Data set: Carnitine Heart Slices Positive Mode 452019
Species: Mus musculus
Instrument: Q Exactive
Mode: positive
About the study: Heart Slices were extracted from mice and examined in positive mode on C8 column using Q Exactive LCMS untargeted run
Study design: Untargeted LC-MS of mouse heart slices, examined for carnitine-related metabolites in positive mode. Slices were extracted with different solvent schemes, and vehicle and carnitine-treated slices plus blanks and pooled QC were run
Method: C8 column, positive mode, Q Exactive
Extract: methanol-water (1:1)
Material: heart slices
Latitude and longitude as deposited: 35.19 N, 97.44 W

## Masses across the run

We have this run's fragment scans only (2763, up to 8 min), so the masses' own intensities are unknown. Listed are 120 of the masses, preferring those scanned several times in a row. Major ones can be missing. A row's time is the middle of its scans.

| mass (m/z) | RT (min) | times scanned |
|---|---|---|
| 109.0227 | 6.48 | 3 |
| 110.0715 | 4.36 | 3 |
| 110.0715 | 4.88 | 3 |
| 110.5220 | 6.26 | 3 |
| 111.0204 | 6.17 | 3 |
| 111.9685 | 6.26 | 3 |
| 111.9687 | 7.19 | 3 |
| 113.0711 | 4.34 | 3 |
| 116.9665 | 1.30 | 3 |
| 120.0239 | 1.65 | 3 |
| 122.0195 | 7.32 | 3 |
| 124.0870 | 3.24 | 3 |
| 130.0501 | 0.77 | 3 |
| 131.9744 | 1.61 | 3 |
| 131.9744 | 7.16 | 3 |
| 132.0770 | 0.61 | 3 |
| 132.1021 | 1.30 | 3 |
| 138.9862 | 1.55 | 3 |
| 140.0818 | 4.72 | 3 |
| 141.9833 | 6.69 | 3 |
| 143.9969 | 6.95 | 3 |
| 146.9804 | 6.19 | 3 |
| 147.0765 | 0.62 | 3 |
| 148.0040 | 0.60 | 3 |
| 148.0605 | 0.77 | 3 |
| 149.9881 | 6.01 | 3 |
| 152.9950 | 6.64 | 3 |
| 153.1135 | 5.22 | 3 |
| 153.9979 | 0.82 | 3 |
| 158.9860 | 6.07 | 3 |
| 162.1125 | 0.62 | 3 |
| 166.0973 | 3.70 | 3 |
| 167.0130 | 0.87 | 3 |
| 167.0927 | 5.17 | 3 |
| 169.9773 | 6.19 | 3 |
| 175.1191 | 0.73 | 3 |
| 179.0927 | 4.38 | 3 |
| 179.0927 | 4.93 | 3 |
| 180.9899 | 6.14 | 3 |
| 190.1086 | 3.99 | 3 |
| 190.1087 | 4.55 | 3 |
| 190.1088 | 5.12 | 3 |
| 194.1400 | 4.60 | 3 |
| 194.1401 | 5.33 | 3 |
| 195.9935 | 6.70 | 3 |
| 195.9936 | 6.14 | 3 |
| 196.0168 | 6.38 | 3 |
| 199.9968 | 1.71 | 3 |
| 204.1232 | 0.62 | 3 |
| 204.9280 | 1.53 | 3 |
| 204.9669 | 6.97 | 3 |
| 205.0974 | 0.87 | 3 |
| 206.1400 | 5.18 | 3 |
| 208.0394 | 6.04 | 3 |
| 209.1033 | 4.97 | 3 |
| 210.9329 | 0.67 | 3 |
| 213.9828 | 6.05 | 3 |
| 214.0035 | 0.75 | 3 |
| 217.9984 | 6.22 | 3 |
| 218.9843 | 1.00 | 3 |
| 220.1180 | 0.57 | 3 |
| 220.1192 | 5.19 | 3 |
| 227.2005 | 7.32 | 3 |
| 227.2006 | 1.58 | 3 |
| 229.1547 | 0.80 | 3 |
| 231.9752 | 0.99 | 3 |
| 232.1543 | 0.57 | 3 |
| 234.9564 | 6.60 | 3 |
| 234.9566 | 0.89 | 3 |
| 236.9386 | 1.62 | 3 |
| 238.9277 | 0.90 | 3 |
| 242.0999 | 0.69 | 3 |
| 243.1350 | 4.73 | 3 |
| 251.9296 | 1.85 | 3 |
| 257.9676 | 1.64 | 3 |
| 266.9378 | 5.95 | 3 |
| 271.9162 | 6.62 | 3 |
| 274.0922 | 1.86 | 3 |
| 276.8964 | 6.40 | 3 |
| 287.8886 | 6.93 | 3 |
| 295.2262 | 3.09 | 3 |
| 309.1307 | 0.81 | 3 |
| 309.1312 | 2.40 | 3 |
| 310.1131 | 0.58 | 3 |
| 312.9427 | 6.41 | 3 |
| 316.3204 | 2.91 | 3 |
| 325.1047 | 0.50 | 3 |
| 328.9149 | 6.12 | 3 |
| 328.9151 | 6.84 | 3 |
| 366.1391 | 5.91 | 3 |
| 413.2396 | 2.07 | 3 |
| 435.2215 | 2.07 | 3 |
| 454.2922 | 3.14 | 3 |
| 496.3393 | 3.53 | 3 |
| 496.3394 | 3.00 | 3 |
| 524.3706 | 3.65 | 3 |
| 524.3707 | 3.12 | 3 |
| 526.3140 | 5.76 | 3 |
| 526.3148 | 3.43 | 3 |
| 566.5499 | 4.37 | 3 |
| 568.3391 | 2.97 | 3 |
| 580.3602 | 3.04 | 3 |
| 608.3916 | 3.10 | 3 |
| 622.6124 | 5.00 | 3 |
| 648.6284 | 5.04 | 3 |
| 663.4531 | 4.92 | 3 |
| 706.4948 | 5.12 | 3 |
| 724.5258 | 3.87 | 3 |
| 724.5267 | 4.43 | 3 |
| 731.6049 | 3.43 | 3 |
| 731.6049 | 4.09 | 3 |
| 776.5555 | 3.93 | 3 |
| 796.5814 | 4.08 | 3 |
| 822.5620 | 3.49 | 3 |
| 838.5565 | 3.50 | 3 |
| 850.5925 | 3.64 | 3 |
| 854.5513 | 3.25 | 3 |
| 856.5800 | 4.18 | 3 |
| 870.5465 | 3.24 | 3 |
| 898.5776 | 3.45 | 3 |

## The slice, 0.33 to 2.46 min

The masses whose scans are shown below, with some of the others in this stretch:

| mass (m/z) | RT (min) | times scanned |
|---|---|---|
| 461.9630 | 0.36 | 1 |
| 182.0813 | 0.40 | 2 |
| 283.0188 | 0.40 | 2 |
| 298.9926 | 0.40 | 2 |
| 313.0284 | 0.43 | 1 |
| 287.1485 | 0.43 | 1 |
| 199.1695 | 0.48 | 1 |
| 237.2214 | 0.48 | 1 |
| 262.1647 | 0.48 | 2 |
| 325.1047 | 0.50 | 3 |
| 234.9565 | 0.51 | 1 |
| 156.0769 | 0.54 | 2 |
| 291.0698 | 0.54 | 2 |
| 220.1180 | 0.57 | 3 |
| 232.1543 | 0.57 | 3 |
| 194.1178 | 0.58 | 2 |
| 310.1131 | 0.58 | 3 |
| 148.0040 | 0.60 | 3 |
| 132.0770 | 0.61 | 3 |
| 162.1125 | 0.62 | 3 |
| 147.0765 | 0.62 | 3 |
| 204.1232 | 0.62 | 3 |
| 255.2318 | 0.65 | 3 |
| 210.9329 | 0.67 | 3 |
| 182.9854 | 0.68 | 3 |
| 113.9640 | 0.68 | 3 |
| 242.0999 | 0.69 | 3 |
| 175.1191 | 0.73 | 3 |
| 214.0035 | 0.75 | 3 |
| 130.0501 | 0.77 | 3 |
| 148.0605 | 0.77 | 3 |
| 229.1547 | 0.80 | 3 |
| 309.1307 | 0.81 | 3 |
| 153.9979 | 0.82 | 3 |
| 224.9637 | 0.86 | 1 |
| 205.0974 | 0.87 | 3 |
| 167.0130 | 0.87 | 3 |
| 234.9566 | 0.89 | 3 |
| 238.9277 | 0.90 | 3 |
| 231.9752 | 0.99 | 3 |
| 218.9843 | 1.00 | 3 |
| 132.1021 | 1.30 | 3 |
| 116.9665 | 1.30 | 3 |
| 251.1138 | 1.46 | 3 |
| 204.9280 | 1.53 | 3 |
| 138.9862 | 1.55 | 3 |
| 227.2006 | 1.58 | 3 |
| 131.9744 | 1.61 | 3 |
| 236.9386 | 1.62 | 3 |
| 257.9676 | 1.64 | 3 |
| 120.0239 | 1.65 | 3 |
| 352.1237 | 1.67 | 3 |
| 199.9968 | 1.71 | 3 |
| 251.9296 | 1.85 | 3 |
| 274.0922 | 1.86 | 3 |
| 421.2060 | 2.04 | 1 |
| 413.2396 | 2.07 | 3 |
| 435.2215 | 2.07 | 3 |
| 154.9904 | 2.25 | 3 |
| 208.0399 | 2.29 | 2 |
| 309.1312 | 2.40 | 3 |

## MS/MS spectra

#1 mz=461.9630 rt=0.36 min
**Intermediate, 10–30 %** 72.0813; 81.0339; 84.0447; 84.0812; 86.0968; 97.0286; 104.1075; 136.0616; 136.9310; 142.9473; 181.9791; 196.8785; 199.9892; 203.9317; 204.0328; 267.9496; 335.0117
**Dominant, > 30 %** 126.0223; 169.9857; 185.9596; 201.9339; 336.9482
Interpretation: Low-mass fragments fit 104.1075 C5H14NO+, 86.0968 C5H12N+, 84.0812 C5H10N+, 84.0447 C4H6NO+, 81.0339 C5H5O+, 72.0813 C4H10N+. Often a marker: 86.0968 (leucine or isoleucine immonium), 84.0812 (lysine or pipecolate immonium); isomers are possible. Formula: undetermined. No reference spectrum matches.

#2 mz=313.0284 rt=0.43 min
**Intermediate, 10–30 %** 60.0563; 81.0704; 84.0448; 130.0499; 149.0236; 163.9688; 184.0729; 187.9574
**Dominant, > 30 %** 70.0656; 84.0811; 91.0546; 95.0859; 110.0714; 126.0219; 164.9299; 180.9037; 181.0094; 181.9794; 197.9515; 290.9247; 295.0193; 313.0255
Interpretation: Mass differences fit H2O to 295.0193. Low-mass fragments fit 130.0499 C5H8NO3+, 110.0714 C5H8N3+, 95.0859 C7H11+, 91.0546 C7H7+, 84.0811 C5H10N+, 84.0448 C4H6NO+, 81.0704 C6H9+, 70.0656 C4H8N+. Often a marker: 110.0714 (histidine immonium), 91.0546 (benzyl or tropylium), 84.0811 (lysine or pipecolate immonium); isomers are possible. Formula: undetermined. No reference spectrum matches.

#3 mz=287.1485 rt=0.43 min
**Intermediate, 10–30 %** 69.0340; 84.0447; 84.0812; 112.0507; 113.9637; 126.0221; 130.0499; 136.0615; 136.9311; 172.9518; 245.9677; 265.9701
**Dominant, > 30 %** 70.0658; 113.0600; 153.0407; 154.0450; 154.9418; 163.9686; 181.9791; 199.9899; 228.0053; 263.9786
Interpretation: Low-mass fragments fit 113.0600 C6H9O2+, 112.0507 C4H6N3O+, 84.0812 C5H10N+, 84.0447 C4H6NO+, 70.0658 C4H8N+, 69.0340 C4H5O+. Often a marker: 84.0812 (lysine or pipecolate immonium), 84.0447 (glutamate or glutamine fragment), 70.0658 (proline immonium); isomers are possible. Formula: undetermined. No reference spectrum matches.

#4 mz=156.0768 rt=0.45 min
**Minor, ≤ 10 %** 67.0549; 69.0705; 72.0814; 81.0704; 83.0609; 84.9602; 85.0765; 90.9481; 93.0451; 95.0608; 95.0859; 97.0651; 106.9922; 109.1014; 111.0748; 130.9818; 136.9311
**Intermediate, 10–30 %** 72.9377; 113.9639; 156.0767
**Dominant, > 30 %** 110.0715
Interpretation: [M+H]+ of C6H9N3O2, probably histidine, NC(Cc1c[nH]cn1)C(=O)O. Confidence 0.81. Class: Carboxylic acids and derivatives.
Assigned peaks: m/z 67.0549 C5H7+; m/z 69.0705 C5H9+; m/z 72.0814 C4H10N+; m/z 83.0609 C4H7N2+ from *Cc1c[nH]cn1; m/z 85.0765 C4H9N2+; m/z 93.0451 C5H5N2+; m/z 95.0608 C5H7N2+; m/z 110.0715 C5H8N3+ histidine immonium; m/z 156.0767 C6H10N3O2+ (precursor)
Possible structures for C6H9N3O2 [M+H]+ (probability): histidine, NC(Cc1c[nH]cn1)C(=O)O (0.81); none of these (0.19)

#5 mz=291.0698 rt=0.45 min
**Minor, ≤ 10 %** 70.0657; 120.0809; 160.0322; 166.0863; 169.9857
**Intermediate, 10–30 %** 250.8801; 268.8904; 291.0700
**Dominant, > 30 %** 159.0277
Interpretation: [M+Na]+ of C10H12N4O5, probably Inosine, O=c1nc[nH]c2c1ncn2C1OC(CO)C(O)C1O. Confidence 0.81. Class: Purine nucleosides.
Assigned peaks: m/z 70.0657 C4H8N+; m/z 120.0809 C8H10N+; m/z 159.0277 C5H4N4NaO+; m/z 166.0863 C9H12NO2+; m/z 291.0700 C10H12N4NaO5+ (precursor)
Possible structures for C10H12N4O5 [M+Na]+ (probability): Inosine, O=c1nc[nH]c2c1ncn2C1OC(CO)C(O)C1O (0.81); none of these (0.19)

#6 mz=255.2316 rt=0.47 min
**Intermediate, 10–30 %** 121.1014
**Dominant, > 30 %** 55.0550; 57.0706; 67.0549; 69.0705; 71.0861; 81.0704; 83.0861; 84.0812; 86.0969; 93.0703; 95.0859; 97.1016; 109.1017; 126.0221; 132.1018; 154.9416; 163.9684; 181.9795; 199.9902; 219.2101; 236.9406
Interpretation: Low-mass fragments fit 109.1017 C8H13+, 97.1016 C7H13+, 95.0859 C7H11+, 83.0861 C6H11+, 81.0704 C6H9+, 71.0861 C5H11+, 69.0705 C5H9+, 67.0549 C5H7+, 57.0706 C4H9+, 55.0550 C4H7+. Formula: undetermined. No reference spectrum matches.

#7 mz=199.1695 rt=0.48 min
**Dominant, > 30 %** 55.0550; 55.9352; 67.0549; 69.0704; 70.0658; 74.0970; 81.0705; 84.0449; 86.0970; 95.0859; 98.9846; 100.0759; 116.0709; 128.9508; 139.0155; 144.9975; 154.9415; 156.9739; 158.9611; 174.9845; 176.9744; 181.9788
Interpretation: Low-mass fragments fit 95.0859 C7H11+, 81.0705 C6H9+, 69.0704 C5H9+, 67.0549 C5H7+, 55.0550 C4H7+. Formula: undetermined. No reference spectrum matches.

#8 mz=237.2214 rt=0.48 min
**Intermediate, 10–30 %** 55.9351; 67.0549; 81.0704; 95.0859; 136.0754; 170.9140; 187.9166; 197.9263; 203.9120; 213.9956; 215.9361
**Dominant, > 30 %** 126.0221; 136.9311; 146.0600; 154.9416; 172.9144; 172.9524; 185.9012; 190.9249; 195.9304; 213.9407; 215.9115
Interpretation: Ion formula C16H29O+; adduct and structure open. A better scan would help confirm this. Some main peaks are unassigned, so the spectrum may be mixed.

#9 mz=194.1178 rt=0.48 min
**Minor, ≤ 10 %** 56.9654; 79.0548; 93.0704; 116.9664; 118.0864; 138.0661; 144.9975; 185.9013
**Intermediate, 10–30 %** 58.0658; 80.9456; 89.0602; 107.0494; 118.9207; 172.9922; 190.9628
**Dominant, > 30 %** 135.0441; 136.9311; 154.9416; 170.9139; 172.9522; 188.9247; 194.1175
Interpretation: Likely formula C11H15NO2 ([M+H]+, ion C11H16NO2+). Some main peaks are unassigned, so the spectrum may be mixed.

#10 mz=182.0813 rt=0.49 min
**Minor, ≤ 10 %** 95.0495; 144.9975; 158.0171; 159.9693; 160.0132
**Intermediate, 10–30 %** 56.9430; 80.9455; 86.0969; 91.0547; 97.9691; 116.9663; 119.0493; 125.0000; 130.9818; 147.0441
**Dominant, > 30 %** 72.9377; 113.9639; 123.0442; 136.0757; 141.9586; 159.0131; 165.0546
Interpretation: Ion formula C9H12NO3+; adduct and structure open. Some main peaks are unassigned, so the spectrum may be mixed.

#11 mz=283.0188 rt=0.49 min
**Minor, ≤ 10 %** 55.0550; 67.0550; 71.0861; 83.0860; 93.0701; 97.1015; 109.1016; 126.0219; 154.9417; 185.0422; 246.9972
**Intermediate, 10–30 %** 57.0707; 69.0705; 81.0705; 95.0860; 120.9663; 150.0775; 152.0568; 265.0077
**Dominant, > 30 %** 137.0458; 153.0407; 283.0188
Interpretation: Likely formula C6H13O9P ([M+Na]+, ion C6H13NaO9P+). Confidence 0.75.
Assigned peaks: m/z 55.0550 C4H7+; m/z 57.0707 C4H9+; m/z 67.0550 C5H7+; m/z 69.0705 C5H9+; m/z 137.0458 C4H9O5+; m/z 153.0407 C4H9O6+; m/z 185.0422 C6H10NaO5+; m/z 283.0188 C6H13NaO9P+ (precursor)

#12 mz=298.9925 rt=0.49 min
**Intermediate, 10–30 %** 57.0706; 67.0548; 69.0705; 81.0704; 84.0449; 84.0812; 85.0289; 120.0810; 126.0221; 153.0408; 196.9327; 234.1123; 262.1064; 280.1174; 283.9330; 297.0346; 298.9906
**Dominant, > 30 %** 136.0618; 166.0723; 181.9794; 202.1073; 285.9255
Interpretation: Elutes with scan 11, and together they fit one molecule, C6H13O9P, as [M+Na]+ there and [M+K]+ here. From this scan alone: Low-mass fragments fit 85.0289 C4H5O2+, 84.0812 C5H10N+, 84.0449 C4H6NO+, 81.0704 C6H9+, 69.0705 C5H9+, 67.0548 C5H7+, 57.0706 C4H9+. Formula: undetermined. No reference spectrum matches.

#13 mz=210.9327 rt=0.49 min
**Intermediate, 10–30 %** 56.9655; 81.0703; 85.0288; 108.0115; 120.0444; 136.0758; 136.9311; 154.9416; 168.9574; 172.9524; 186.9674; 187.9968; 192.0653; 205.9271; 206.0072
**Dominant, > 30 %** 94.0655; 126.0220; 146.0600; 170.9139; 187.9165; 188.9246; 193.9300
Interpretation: Formula: undetermined. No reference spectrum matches.

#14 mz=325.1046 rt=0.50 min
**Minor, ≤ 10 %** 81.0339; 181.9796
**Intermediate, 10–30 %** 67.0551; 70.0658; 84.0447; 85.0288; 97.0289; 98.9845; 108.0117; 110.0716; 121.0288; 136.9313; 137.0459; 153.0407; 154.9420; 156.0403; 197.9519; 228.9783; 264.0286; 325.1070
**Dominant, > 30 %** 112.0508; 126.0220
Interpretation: Low-mass fragments fit 112.0508 C4H6N3O+, 110.0716 C5H8N3+, 97.0289 C5H5O2+, 85.0288 C4H5O2+, 84.0447 C4H6NO+, 81.0339 C5H5O+, 70.0658 C4H8N+, 67.0551 C5H7+. Often a marker: 84.0447 (glutamate or glutamine fragment); isomers are possible. Formula: undetermined. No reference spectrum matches.

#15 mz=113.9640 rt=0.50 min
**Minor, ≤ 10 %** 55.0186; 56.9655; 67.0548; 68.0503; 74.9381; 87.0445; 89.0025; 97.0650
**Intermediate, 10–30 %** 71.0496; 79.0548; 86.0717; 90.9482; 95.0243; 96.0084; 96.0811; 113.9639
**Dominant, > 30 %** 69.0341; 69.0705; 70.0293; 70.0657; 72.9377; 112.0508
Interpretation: Formula: undetermined. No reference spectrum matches.

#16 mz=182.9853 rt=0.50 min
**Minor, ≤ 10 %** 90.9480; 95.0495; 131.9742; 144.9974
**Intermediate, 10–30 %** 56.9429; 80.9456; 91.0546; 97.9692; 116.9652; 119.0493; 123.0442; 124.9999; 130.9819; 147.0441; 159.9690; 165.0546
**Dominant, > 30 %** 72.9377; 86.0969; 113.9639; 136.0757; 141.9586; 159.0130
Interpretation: Reads as inorganic or metal-containing ion. Confidence 0.80.

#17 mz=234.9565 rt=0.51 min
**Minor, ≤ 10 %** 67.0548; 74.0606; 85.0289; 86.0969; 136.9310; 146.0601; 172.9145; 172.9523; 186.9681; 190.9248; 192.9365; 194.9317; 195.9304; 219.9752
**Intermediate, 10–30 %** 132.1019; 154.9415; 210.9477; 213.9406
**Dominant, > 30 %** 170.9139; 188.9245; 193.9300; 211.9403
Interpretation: Reads as inorganic or metal-containing ion. Confidence 0.80.

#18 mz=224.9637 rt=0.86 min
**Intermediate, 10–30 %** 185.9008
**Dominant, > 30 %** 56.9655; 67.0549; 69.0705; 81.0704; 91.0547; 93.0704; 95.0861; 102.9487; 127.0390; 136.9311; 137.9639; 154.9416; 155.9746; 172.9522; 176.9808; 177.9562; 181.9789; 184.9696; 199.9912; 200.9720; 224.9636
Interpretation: Reads as inorganic or metal-containing ion. Confidence 0.80.

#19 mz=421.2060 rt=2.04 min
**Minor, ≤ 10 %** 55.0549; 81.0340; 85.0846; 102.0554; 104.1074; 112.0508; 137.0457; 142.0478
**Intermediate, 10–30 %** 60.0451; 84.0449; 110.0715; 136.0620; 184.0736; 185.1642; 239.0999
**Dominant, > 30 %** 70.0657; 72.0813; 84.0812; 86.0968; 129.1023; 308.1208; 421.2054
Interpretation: Low-mass fragments fit 112.0508 C4H6N3O+, 110.0715 C5H8N3+, 104.1074 C5H14NO+, 102.0554 C4H8NO2+, 86.0968 C5H12N+, 84.0812 C5H10N+, 84.0449 C4H6NO+, 81.0340 C5H5O+, 72.0813 C4H10N+, 70.0657 C4H8N+, 60.0451 C2H6NO+, 55.0549 C4H7+. Often a marker: 110.0715 (histidine immonium), 84.0812 (lysine or pipecolate immonium), 84.0449 (glutamate or glutamine fragment); isomers are possible. Formula: undetermined. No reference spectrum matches.

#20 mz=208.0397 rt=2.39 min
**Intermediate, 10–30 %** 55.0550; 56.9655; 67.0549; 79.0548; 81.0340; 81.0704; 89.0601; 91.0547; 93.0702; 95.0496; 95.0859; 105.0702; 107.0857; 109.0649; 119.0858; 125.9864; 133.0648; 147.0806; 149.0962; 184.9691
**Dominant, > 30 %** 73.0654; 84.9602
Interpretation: Low-mass fragments fit 89.0601 C4H9O2+, 73.0654 C4H9O+, 67.0549 C5H7+, 55.0550 C4H7+. Often a marker: 89.0601 (polyethylene glycol unit); isomers are possible. Formula: undetermined. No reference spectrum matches.

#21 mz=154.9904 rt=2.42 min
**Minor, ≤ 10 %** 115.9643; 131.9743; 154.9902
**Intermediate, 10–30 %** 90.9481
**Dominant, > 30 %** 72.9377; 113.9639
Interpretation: Likely iron adduct ion: FeC4H7N2O+. Confidence 0.94.

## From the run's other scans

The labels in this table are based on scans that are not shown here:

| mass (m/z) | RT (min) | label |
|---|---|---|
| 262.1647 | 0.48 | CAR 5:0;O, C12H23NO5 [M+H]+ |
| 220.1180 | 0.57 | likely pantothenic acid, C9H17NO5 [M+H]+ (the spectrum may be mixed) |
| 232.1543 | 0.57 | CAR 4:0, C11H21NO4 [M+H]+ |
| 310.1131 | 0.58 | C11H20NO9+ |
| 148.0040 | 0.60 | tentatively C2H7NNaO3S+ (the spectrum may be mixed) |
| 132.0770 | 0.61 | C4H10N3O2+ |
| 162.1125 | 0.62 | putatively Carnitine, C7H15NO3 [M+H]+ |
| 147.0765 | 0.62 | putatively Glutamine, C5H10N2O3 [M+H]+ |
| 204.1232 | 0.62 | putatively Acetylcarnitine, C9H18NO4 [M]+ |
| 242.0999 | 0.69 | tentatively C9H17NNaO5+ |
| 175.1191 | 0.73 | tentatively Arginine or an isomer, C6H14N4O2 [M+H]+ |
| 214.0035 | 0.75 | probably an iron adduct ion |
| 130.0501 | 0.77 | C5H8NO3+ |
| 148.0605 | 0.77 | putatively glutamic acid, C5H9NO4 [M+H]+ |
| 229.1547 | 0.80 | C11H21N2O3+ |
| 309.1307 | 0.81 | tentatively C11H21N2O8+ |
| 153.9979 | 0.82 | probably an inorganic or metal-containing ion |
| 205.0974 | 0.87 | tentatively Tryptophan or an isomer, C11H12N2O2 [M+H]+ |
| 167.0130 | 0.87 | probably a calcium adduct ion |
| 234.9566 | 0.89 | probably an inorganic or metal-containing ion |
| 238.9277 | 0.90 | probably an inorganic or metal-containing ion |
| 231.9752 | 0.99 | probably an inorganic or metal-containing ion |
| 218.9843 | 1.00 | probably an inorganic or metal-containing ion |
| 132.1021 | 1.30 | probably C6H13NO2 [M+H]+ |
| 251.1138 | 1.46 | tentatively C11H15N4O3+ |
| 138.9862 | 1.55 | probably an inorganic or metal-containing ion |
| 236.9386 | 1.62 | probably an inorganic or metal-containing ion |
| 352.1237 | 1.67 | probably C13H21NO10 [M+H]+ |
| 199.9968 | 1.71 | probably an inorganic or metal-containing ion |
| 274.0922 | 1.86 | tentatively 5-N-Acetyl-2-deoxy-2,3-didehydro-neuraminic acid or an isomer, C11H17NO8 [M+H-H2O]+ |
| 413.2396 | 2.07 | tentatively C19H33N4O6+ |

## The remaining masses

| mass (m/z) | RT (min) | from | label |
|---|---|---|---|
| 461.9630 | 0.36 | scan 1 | unknown |
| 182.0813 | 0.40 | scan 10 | probably C9H12NO3+ (the spectrum may be mixed) |
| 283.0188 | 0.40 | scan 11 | probably C6H13O9P [M+Na]+ |
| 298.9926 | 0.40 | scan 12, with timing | probably [M+K]+ of the molecule that gives 283.0188 (C6H13O9P) |
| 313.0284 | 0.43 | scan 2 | unknown |
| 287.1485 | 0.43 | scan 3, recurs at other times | unknown (perhaps background, or a peak's tail) |
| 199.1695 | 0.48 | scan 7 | unknown |
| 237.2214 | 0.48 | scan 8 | probably C16H29O+ (the spectrum may be mixed) |
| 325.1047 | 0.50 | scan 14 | unknown |
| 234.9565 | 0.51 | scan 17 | probably an inorganic or metal-containing ion |
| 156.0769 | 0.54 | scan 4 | likely histidine, C6H9N3O2 [M+H]+ |
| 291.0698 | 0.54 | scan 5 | likely Inosine, C10H12N4O5 [M+Na]+ |
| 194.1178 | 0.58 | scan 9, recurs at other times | probably C11H15NO2 [M+H]+ (the spectrum may be mixed) (perhaps background, or a peak's tail) |
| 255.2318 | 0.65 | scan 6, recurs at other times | unknown (perhaps background, or a peak's tail) |
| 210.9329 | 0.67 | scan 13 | unknown |
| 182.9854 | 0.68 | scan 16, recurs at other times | probably an inorganic or metal-containing ion (perhaps background, or a peak's tail) |
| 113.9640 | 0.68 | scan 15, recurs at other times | unknown (perhaps background, or a peak's tail) |
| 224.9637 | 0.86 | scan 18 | probably an inorganic or metal-containing ion |
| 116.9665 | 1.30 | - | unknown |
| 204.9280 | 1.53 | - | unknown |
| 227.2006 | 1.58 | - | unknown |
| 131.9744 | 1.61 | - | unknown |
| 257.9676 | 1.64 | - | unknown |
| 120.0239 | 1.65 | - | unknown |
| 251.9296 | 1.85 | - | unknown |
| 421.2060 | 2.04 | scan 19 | unknown |
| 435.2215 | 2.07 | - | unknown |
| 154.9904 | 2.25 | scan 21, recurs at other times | probably an iron adduct ion (perhaps background, or a peak's tail) |
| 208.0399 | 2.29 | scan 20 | unknown |
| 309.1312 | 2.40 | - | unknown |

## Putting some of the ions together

- At 0.40 min, 2 masses probably come from one molecule, C6H13O9P: 283.0188 [M+Na]+ and 298.9926 [M+K]+.